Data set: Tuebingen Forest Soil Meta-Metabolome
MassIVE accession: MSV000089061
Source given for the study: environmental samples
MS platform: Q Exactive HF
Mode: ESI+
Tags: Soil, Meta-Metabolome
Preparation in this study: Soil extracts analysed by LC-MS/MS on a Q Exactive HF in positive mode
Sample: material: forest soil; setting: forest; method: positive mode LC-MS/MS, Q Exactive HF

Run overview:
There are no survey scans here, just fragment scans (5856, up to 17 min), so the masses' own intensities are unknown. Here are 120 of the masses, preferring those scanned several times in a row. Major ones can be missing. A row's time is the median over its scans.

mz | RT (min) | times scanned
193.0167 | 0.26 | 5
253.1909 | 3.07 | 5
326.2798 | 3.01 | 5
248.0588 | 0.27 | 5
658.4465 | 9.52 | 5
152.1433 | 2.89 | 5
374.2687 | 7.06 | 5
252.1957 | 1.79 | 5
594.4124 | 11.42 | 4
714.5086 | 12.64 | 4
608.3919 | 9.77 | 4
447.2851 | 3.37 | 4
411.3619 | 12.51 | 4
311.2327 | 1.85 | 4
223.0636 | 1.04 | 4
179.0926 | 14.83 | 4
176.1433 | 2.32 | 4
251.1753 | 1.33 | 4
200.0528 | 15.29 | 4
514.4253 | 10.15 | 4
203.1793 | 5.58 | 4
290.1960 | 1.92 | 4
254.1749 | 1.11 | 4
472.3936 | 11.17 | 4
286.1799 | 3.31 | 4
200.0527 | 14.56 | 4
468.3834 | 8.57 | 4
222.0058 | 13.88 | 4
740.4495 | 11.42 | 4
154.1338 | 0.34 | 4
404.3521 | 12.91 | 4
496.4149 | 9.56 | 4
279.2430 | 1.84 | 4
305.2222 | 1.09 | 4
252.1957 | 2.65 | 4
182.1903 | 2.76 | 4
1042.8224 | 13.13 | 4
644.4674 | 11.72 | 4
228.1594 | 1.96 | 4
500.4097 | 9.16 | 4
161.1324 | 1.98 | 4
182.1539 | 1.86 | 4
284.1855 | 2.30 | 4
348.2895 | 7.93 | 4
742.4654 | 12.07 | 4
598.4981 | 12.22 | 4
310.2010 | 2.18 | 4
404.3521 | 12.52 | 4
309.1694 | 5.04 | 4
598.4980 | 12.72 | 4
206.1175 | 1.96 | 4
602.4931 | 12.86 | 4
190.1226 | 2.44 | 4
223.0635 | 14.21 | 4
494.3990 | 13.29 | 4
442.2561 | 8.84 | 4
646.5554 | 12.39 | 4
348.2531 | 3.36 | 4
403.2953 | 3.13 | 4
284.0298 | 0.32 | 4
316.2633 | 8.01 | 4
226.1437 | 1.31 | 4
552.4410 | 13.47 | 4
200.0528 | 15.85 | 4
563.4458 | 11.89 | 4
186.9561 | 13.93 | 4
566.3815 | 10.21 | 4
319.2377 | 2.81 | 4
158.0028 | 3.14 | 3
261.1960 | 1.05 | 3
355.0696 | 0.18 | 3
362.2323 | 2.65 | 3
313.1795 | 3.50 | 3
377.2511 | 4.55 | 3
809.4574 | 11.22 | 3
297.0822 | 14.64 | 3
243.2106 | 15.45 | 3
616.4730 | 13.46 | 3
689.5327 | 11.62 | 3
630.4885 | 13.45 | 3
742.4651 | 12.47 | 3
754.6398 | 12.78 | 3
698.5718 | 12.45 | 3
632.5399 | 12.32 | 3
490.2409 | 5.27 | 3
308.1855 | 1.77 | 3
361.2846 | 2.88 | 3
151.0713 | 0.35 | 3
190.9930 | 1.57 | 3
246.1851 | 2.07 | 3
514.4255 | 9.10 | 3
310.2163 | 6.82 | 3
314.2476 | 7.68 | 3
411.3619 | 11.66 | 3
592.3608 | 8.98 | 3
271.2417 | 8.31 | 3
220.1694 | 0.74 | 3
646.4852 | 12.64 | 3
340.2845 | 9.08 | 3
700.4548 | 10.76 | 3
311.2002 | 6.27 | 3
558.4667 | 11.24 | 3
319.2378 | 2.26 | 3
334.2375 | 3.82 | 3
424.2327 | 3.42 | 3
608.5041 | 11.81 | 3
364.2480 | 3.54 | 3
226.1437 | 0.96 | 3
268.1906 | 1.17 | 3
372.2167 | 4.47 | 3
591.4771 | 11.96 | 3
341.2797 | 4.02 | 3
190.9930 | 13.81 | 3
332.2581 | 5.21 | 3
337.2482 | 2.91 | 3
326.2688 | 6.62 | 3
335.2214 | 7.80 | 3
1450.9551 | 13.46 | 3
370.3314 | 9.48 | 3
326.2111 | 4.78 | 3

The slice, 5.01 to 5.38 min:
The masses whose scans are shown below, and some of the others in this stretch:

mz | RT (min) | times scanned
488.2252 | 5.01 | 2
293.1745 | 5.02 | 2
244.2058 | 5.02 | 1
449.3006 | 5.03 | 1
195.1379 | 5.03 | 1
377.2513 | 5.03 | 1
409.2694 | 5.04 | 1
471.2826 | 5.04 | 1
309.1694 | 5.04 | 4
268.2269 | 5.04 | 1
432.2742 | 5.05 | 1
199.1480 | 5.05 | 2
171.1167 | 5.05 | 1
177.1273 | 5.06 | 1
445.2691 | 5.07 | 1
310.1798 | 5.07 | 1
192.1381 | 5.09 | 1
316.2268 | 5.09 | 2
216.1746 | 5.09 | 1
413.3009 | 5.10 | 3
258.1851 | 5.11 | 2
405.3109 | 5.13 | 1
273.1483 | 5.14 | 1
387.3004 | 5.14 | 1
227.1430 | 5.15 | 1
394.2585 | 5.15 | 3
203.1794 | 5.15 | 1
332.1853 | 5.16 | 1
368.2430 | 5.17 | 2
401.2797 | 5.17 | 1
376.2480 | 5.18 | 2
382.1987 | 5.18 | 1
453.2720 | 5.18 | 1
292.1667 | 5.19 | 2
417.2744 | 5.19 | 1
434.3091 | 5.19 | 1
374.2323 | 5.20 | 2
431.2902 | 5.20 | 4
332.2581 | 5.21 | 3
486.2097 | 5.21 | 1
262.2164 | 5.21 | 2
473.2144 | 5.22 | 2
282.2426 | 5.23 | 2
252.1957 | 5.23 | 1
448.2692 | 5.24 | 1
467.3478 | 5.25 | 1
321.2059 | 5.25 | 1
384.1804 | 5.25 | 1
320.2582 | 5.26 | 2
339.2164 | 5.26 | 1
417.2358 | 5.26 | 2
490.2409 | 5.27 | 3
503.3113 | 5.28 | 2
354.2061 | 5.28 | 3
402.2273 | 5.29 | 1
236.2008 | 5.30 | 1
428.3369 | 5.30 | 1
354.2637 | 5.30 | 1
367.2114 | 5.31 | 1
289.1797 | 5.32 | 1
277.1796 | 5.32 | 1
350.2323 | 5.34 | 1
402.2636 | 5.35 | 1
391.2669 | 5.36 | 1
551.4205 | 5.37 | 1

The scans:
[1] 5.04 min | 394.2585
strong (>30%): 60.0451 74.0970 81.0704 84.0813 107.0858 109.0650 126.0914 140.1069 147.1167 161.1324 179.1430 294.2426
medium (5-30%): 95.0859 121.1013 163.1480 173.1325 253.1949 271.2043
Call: Tentative composition C22H36NO5+.
Annotated peaks: m/z 60.0451 C2H6NO+ | m/z 74.0970 C4H12N+ | m/z 81.0704 C6H9+ | m/z 84.0813 C5H10N+ | m/z 95.0859 C7H11+ | m/z 107.0858 C8H11+ | m/z 109.0650 C7H9O+ | m/z 126.0914 C7H12NO+ | m/z 140.1069 C8H14NO+ | m/z 163.1480 C12H19+ | m/z 179.1430 C12H19O+ | m/z 253.1949 C19H25+ | m/z 294.2426 C18H32NO2+

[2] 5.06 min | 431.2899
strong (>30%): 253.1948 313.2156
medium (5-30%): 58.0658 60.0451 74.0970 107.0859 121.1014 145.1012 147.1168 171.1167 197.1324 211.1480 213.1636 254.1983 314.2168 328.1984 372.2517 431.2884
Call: The ion is C25H39N2O4+. This ion alone may not settle the call.
Annotated peaks: m/z 58.0658 C3H8N+ | m/z 60.0451 C2H6NO+ | m/z 74.0970 C4H12N+ | m/z 107.0859 C8H11+ | m/z 197.1324 C15H17+ | m/z 211.1480 C16H19+ | m/z 213.1636 C16H21+ | m/z 253.1948 C19H25+ | m/z 313.2156 C21H29O2+ | m/z 431.2884 C25H39N2O4+ precursor

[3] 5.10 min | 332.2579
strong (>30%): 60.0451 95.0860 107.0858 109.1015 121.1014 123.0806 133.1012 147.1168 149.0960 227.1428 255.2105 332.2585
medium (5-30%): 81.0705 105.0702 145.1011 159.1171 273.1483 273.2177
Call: Ion C21H34NO2+, likely [M+H]+ of C21H33NO2; structure open.
Chance of each structure for C21H33NO2 [M+H]+: C=C1CC23CCC4C(C)(NC(C)=O)CCCC4(C)C2CCC1(O)C3 0.24 | something else 0.76
Annotated peaks: m/z 60.0451 C2H6NO+ | m/z 81.0705 C6H9+ | m/z 95.0860 C7H11+ | m/z 105.0702 C8H9+ | m/z 107.0858 C8H11+ | m/z 109.1015 C8H13+ | m/z 123.0806 C8H11O+ | m/z 149.0960 C10H13O+ | m/z 255.2105 C19H27+ (loss of C2H7NO2) | m/z 332.2585 C21H34NO2+ precursor

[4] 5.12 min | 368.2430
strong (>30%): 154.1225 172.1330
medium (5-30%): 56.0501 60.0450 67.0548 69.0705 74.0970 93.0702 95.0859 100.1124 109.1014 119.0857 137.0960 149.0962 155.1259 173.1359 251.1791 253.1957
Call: Tentative composition C20H34NO5+.
Annotated peaks: m/z 56.0501 C3H6N+ | m/z 60.0450 C2H6NO+ | m/z 67.0548 C5H7+ | m/z 69.0705 C5H9+ | m/z 74.0970 C4H12N+ | m/z 93.0702 C7H9+ | m/z 95.0859 C7H11+ | m/z 100.1124 C6H14N+ | m/z 109.1014 C8H13+ | m/z 119.0857 C9H11+ | m/z 137.0960 C9H13O+ | m/z 149.0962 C10H13O+ | m/z 154.1225 C9H16NO+ | m/z 172.1330 C9H18NO2+ | m/z 251.1791 C19H23+ | m/z 253.1957 C19H25+

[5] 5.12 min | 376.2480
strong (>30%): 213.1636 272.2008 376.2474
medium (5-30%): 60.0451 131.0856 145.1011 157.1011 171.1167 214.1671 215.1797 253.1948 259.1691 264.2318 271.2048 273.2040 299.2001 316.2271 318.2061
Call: The ion is C22H34NO4+.
Annotated peaks: m/z 60.0451 C2H6NO+ | m/z 213.1636 C16H21+ | m/z 215.1797 C16H23+ | m/z 253.1948 C19H25+ | m/z 259.1691 C17H23O2+ | m/z 264.2318 C17H30NO+ | m/z 272.2008 C18H26NO+ | m/z 299.2001 C20H27O2+ (loss of C2H7NO2) | m/z 316.2271 C20H30NO2+ (loss of C2H4O2) | m/z 318.2061 C19H28NO3+ (loss of C3H6O) | m/z 376.2474 C22H34NO4+ precursor

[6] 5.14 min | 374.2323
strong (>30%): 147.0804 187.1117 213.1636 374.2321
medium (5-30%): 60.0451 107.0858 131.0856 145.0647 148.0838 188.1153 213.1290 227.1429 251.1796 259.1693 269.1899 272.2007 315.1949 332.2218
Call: Tentative composition C22H32NO4+.
Annotated peaks: m/z 60.0451 C2H6NO+ | m/z 107.0858 C8H11+ | m/z 145.0647 C10H9O+ | m/z 147.0804 C10H11O+ | m/z 187.1117 C13H15O+ | m/z 213.1636 C16H21+ | m/z 227.1429 C16H19O+ | m/z 251.1796 C19H23+ | m/z 259.1693 C17H23O2+ | m/z 269.1899 C19H25O+ | m/z 272.2007 C18H26NO+ | m/z 315.1949 C20H27O3+ (loss of C2H5NO) | m/z 332.2218 C20H30NO3+ (loss of C2H2O) | m/z 374.2321 C22H32NO4+ precursor

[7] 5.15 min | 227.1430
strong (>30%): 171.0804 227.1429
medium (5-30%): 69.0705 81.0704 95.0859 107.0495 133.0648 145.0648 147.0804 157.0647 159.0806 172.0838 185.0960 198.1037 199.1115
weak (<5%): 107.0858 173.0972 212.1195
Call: The ion is C16H19O+.
Annotated peaks: m/z 69.0705 C5H9+ | m/z 81.0704 C6H9+ | m/z 95.0859 C7H11+ | m/z 107.0495 C7H7O+ | m/z 107.0858 C8H11+ | m/z 133.0648 C9H9O+ (loss of C7H10) | m/z 145.0648 C10H9O+ (loss of C6H10) | m/z 147.0804 C10H11O+ (loss of C6H8) | m/z 157.0647 C11H9O+ (loss of C5H10) | m/z 159.0806 C11H11O+ (loss of C5H8) | m/z 171.0804 C12H11O+ (loss of C4H8) | m/z 185.0960 C13H13O+ (loss of C3H6) | m/z 199.1115 C14H15O+ (loss of C2H4) | m/z 227.1429 C16H19O+ precursor

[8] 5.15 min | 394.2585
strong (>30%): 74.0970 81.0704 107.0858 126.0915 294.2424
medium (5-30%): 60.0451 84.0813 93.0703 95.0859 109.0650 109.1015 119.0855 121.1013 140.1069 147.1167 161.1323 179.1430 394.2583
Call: Ion C22H36NO5+, likely [M+H]+ of C22H35NO5; structure open.
Annotated peaks: m/z 60.0451 C2H6NO+ | m/z 74.0970 C4H12N+ | m/z 81.0704 C6H9+ | m/z 84.0813 C5H10N+ | m/z 93.0703 C7H9+ | m/z 95.0859 C7H11+ | m/z 107.0858 C8H11+ | m/z 109.0650 C7H9O+ | m/z 109.1015 C8H13+ | m/z 119.0855 C9H11+ | m/z 126.0915 C7H12NO+ | m/z 140.1069 C8H14NO+ | m/z 179.1430 C12H19O+ | m/z 294.2424 C18H32NO2+ | m/z 394.2583 C22H36NO5+ precursor

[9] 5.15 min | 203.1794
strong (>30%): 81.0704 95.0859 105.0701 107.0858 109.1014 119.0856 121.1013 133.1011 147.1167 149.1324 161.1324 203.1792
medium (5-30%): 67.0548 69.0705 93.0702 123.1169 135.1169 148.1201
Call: The ion is C15H23+.
Annotated peaks: m/z 67.0548 C5H7+ | m/z 69.0705 C5H9+ | m/z 81.0704 C6H9+ | m/z 93.0702 C7H9+ | m/z 95.0859 C7H11+ | m/z 105.0701 C8H9+ (loss of C7H14) | m/z 107.0858 C8H11+ (loss of C7H12) | m/z 109.1014 C8H13+ (loss of C7H10) | m/z 119.0856 C9H11+ (loss of C6H12) | m/z 203.1792 C15H23+ precursor

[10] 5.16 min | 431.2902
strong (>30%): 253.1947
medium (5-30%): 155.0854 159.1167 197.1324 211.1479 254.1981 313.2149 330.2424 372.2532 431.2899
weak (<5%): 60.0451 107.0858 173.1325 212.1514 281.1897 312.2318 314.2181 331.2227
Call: Tentative composition C25H39N2O4+.
Annotated peaks: m/z 60.0451 C2H6NO+ | m/z 107.0858 C8H11+ | m/z 155.0854 C12H11+ | m/z 197.1324 C15H17+ | m/z 211.1479 C16H19+ | m/z 253.1947 C19H25+ | m/z 281.1897 C20H25O+ | m/z 312.2318 C21H30NO+ | m/z 330.2424 C21H32NO2+ | m/z 372.2532 C23H34NO3+ (loss of C2H5NO) | m/z 431.2899 C25H39N2O4+ precursor

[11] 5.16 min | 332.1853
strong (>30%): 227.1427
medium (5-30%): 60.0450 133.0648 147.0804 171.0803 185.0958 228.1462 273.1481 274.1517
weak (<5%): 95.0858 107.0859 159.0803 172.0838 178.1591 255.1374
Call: The ion is C19H26NO4+.
Annotated peaks: m/z 133.0648 C9H9O+ | m/z 147.0804 C10H11O+ | m/z 171.0803 C12H11O+ | m/z 185.0958 C13H13O+ | m/z 227.1427 C16H19O+ | m/z 273.1481 C17H21O3+ (loss of C2H5NO)

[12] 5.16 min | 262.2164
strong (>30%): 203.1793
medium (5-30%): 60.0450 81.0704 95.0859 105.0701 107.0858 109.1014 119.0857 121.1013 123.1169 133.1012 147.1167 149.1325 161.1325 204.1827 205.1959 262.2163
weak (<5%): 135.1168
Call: The ion is C17H28NO+.
Annotated peaks: m/z 60.0450 C2H6NO+ | m/z 81.0704 C6H9+ | m/z 95.0859 C7H11+ | m/z 105.0701 C8H9+ | m/z 107.0858 C8H11+ | m/z 109.1014 C8H13+ | m/z 119.0857 C9H11+ | m/z 203.1793 C15H23+ (loss of C2H5NO) | m/z 205.1959 C15H25+ (loss of C2H3NO) | m/z 262.2163 C17H28NO+ precursor

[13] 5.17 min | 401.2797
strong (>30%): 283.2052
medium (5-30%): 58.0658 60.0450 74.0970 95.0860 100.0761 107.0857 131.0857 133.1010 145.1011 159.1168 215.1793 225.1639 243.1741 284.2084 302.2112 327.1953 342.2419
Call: Tentative composition C24H37N2O3+. This ion alone may not settle the call.
Annotated peaks: m/z 58.0658 C3H8N+ | m/z 60.0450 C2H6NO+ | m/z 74.0970 C4H12N+ | m/z 95.0860 C7H11+ | m/z 100.0761 C5H10NO+ | m/z 107.0857 C8H11+ | m/z 215.1793 C16H23+ | m/z 225.1639 C17H21+ | m/z 243.1741 C17H23O+ | m/z 283.2052 C20H27O+ | m/z 302.2112 C19H28NO2+ (loss of C5H9NO) | m/z 327.1953 C21H27O3+ (loss of C3H10N2)

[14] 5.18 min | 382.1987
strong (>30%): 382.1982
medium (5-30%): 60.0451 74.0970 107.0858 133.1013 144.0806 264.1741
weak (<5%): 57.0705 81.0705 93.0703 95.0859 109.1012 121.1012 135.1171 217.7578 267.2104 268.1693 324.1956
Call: The ion is C21H29NNaO4+. This ion alone may not settle the call.
Annotated peaks: m/z 57.0705 C4H9+ | m/z 60.0451 C2H6NO+ | m/z 74.0970 C4H12N+ | m/z 81.0705 C6H9+ | m/z 93.0703 C7H9+ | m/z 95.0859 C7H11+ | m/z 107.0858 C8H11+ | m/z 109.1012 C8H13+ | m/z 144.0806 C10H10N+ | m/z 264.1741 C19H22N+ | m/z 267.2104 C20H27+ | m/z 268.1693 C18H22NO+ | m/z 324.1956 C21H26NO2+ | m/z 382.1982 C21H29NNaO4+ precursor

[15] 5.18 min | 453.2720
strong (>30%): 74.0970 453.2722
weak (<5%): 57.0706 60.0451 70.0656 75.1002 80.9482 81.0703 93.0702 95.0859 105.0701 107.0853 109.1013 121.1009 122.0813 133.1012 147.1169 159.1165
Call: Fragments with one fitting formula: 107.0853 C8H11+.

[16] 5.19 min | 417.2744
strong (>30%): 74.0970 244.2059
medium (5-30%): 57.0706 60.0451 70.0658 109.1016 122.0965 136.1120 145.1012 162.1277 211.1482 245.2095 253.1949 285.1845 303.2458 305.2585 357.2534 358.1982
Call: The ion is C24H37N2O4+. This ion alone may not settle the call.
Annotated peaks: m/z 57.0706 C4H9+ | m/z 60.0451 C2H6NO+ | m/z 70.0658 C4H8N+ | m/z 74.0970 C4H12N+ | m/z 109.1016 C8H13+ | m/z 122.0965 C8H12N+ | m/z 136.1120 C9H14N+ | m/z 162.1277 C11H16N+ | m/z 211.1482 C16H19+ | m/z 244.2059 C17H26N+ | m/z 253.1949 C19H25+ | m/z 285.1845 C19H25O2+ | m/z 305.2585 C19H33N2O+ | m/z 357.2534 C22H33N2O2+ (loss of C2H4O2)

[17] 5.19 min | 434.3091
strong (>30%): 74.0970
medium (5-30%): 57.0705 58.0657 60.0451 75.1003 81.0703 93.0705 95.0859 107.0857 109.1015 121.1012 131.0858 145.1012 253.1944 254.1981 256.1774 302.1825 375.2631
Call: Tentative composition C25H41N2O4+. The selected precursor is its M+1 isotope peak.

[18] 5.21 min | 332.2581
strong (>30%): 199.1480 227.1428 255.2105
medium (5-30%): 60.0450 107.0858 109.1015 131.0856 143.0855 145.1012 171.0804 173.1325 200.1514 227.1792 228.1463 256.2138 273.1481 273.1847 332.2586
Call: Ion C21H34NO2+, likely [M+H]+ of C21H33NO2; structure open.
Chance of each structure for C21H33NO2 [M+H]+: C=C1CC23CCC4C(C)(NC(C)=O)CCCC4(C)C2CCC1(O)C3 0.24 | something else 0.76
Annotated peaks: m/z 60.0450 C2H6NO+ | m/z 107.0858 C8H11+ | m/z 109.1015 C8H13+ | m/z 143.0855 C11H11+ | m/z 171.0804 C12H11O+ | m/z 199.1480 C15H19+ | m/z 227.1792 C17H23+ | m/z 255.2105 C19H27+ (loss of C2H7NO2) | m/z 273.1847 C18H25O2+ (loss of C3H9N) | m/z 332.2586 C21H34NO2+ precursor

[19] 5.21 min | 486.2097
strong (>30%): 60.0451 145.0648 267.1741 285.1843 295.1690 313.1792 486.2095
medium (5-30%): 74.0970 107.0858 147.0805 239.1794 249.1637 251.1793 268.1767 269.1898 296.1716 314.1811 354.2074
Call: Fragments with one fitting formula: 107.0858 C8H11+.

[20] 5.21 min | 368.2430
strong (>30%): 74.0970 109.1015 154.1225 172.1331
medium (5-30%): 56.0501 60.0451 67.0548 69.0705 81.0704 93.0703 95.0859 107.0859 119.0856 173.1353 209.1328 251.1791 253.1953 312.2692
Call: Tentative composition C20H34NO5+.
Annotated peaks: m/z 56.0501 C3H6N+ | m/z 60.0451 C2H6NO+ | m/z 67.0548 C5H7+ | m/z 69.0705 C5H9+ | m/z 74.0970 C4H12N+ | m/z 81.0704 C6H9+ | m/z 93.0703 C7H9+ | m/z 95.0859 C7H11+ | m/z 107.0859 C8H11+ | m/z 109.1015 C8H13+ | m/z 119.0856 C9H11+ | m/z 154.1225 C9H16NO+ | m/z 172.1331 C9H18NO2+ | m/z 251.1791 C19H23+ | m/z 253.1953 C19H25+

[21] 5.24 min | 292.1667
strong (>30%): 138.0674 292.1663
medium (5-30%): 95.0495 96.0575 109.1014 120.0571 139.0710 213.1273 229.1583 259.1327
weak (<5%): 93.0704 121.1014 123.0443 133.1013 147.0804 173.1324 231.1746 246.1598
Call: Ion C15H22N3O3+, likely [M+H]+ of C15H21N3O3; structure open.
Annotated peaks: m/z 93.0704 C7H9+ | m/z 95.0495 C6H7O+ | m/z 109.1014 C8H13+ | m/z 120.0571 C8H8O+• | m/z 123.0443 C7H7O2+ | m/z 138.0674 C8H10O2+• | m/z 147.0804 C10H11O+ | m/z 229.1583 C14H19N3+• | m/z 246.1598 C14H20N3O+ (loss of CH2O2) | m/z 259.1327 C14H17N3O2+• | m/z 292.1663 C15H22N3O3+ precursor

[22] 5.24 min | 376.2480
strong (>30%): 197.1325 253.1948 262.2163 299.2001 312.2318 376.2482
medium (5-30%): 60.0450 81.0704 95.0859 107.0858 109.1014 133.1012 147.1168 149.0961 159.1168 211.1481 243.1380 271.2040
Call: The ion is C22H34NO4+. Class: Prenol lipids.
Annotated peaks: m/z 81.0704 C6H9+ | m/z 95.0859 C7H11+ | m/z 107.0858 C8H11+ | m/z 109.1014 C8H13+ | m/z 149.0961 C10H13O+ | m/z 197.1325 C15H17+ | m/z 211.1481 C16H19+ | m/z 243.1380 C16H19O2+ | m/z 253.1948 C19H25+ | m/z 262.2163 C17H28NO+ | m/z 299.2001 C20H27O2+ (loss of C2H7NO2) | m/z 312.2318 C21H30NO+ (loss of CH2O2 + H2O) | m/z 376.2482 C22H34NO4+ precursor

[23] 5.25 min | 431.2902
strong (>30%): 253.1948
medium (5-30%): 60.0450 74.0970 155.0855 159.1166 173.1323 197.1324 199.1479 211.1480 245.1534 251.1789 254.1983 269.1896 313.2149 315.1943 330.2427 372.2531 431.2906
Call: Tentative composition C25H39N2O4+.
Annotated peaks: m/z 60.0450 C2H6NO+ | m/z 74.0970 C4H12N+ | m/z 155.0855 C12H11+ | m/z 197.1324 C15H17+ | m/z 199.1479 C15H19+ | m/z 211.1480 C16H19+ | m/z 245.1534 C16H21O2+ | m/z 251.1789 C19H23+ | m/z 253.1948 C19H25+ | m/z 269.1896 C19H25O+ | m/z 330.2427 C21H32NO2+ | m/z 372.2531 C23H34NO3+ (loss of C2H5NO) | m/z 431.2906 C25H39N2O4+ precursor

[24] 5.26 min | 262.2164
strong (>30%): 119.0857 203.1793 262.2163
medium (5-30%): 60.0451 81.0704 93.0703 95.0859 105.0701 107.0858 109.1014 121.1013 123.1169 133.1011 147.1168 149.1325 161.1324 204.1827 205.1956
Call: The ion is C17H28NO+.
Annotated peaks: m/z 60.0451 C2H6NO+ | m/z 81.0704 C6H9+ | m/z 93.0703 C7H9+ | m/z 95.0859 C7H11+ | m/z 105.0701 C8H9+ | m/z 107.0858 C8H11+ | m/z 109.1014 C8H13+ | m/z 119.0857 C9H11+ | m/z 203.1793 C15H23+ (loss of C2H5NO) | m/z 205.1956 C15H25+ (loss of C2H3NO) | m/z 262.2163 C17H28NO+ precursor

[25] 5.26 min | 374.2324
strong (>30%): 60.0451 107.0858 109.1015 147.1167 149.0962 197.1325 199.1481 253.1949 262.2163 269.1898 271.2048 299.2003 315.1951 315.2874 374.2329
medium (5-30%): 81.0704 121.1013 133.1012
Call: Ion C22H32NO4+, likely [M+H]+ of C22H31NO4; structure open.
Annotated peaks: m/z 60.0451 C2H6NO+ | m/z 81.0704 C6H9+ | m/z 107.0858 C8H11+ | m/z 109.1015 C8H13+ | m/z 149.0962 C10H13O+ | m/z 197.1325 C15H17+ | m/z 199.1481 C15H19+ | m/z 253.1949 C19H25+ | m/z 262.2163 C17H28NO+ | m/z 269.1898 C19H25O+ | m/z 299.2003 C20H27O2+ (loss of C2H5NO2) | m/z 315.1951 C20H27O3+ (loss of C2H5NO) | m/z 374.2329 C22H32NO4+ precursor

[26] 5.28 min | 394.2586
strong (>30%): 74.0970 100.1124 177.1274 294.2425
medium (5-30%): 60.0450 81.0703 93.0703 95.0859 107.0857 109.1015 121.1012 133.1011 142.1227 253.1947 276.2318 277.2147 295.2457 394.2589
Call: The ion is C22H36NO5+.
Annotated peaks: m/z 60.0450 C2H6NO+ | m/z 74.0970 C4H12N+ | m/z 81.0703 C6H9+ | m/z 93.0703 C7H9+ | m/z 95.0859 C7H11+ | m/z 100.1124 C6H14N+ | m/z 107.0857 C8H11+ | m/z 109.1015 C8H13+ | m/z 142.1227 C8H16NO+ | m/z 177.1274 C12H17O+ | m/z 253.1947 C19H25+ | m/z 276.2318 C18H30NO+ | m/z 294.2425 C18H32NO2+ | m/z 394.2589 C22H36NO5+ precursor

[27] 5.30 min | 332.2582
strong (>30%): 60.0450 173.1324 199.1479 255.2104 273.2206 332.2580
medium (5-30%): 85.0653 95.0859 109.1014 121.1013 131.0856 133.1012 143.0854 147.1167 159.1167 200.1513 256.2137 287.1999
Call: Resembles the [M+CH3CN+H]+ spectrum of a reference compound (C=CC1(C)C=C2C(O)CC3C(C)(C(=O)O)CCCC3(C)C2CC1, m/z 360.2533); the precursor differs by -CO. 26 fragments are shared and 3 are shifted. Likely C19H30O2, observed as [M+CH3CN+H]+. The scaffold is a hypothesis.
Annotated peaks: m/z 95.0859 C7H11+ | m/z 109.1014 C8H13+ | m/z 143.0854 C11H11+ | m/z 199.1479 C15H19+ | m/z 255.2104 C19H27+ (loss of C2H7NO2) | m/z 273.2206 C19H29O+ (loss of C2H5NO) | m/z 332.2580 C21H34NO2+ precursor

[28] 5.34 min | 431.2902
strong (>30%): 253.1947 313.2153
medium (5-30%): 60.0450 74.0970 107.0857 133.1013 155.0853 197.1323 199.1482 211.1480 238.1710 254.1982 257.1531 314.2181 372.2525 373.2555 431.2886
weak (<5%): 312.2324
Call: Tentative composition C25H39N2O4+.
Annotated peaks: m/z 60.0450 C2H6NO+ | m/z 74.0970 C4H12N+ | m/z 107.0857 C8H11+ | m/z 155.0853 C12H11+ | m/z 197.1323 C15H17+ | m/z 199.1482 C15H19+ | m/z 211.1480 C16H19+ | m/z 238.1710 C18H22+• | m/z 253.1947 C19H25+ | m/z 257.1531 C17H21O2+ | m/z 312.2324 C21H30NO+ | m/z 431.2886 C25H39N2O4+ precursor

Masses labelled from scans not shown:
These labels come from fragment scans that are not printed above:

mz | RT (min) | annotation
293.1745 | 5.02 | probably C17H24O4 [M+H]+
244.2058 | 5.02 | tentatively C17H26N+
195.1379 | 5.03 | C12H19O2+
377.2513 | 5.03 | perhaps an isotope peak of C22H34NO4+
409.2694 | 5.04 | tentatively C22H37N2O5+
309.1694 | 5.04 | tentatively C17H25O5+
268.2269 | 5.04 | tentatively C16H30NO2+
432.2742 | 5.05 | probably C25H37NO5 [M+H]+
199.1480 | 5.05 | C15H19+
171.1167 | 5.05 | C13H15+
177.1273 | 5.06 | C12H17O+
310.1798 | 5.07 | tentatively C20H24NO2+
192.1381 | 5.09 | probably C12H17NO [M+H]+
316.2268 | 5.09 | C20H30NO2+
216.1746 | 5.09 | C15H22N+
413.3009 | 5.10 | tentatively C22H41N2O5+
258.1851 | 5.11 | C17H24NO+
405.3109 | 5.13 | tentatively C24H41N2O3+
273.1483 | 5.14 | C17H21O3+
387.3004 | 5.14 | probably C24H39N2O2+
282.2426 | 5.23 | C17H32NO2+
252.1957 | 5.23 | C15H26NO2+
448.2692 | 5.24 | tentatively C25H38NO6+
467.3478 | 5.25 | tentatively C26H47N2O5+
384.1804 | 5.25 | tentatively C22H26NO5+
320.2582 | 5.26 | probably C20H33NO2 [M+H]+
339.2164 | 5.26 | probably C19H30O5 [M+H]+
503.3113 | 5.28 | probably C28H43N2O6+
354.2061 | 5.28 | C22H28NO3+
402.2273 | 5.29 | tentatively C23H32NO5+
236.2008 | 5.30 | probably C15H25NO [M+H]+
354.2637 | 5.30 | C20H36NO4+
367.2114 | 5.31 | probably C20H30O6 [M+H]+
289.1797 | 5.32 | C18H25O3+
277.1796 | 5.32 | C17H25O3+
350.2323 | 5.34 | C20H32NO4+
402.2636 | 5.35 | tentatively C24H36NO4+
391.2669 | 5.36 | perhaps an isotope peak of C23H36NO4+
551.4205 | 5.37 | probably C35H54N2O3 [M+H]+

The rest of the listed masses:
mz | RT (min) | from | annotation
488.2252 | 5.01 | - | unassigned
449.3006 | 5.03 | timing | probably [M+NH4]+ of the molecule that gives 432.2742 (C25H37NO5)
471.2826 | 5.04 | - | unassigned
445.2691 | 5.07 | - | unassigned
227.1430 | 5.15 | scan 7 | C16H19O+
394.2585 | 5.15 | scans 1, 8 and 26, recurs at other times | probably C22H35NO5 [M+H]+ (perhaps background, or a peak's tail)
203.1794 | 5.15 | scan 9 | C15H23+
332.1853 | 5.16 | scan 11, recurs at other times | C19H26NO4+ (perhaps background, or a peak's tail)
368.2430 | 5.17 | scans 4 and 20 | tentatively C20H34NO5+
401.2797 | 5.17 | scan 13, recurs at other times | tentatively C24H37N2O3+ (perhaps background, or a peak's tail)
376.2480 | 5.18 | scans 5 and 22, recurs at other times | C22H34NO4+ (perhaps background, or a peak's tail)
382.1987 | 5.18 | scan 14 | probably C21H29NNaO4+
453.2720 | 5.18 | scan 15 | unassigned
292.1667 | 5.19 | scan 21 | probably C15H21N3O3 [M+H]+
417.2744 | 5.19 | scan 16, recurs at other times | probably C24H37N2O4+ (perhaps background, or a peak's tail)
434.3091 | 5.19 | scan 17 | perhaps an isotope peak of C25H41N2O4+
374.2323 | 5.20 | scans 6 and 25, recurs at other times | probably C22H31NO4 [M+H]+ (perhaps background, or a peak's tail)
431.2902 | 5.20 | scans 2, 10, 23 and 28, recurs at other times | probably C25H39N2O4+ (perhaps background, or a peak's tail)
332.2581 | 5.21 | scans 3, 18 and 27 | probably C21H33NO2 [M+H]+
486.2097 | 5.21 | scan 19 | unassigned
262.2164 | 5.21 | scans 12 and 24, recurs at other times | C17H28NO+ (perhaps background, or a peak's tail)
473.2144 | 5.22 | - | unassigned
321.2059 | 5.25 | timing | probably [M+H-H2O]+ of the molecule that gives 339.2164 (C19H30O5)
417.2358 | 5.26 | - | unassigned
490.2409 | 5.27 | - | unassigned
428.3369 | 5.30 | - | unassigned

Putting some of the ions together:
- At 5.05 min, 2 masses probably come from one molecule, C25H37NO5: 432.2742 [M+H]+ and 449.3006 [M+NH4]+.
- At 5.26 min, 2 masses probably come from one molecule, C19H30O5: 339.2164 [M+H]+ and 321.2059 [M+H-H2O]+.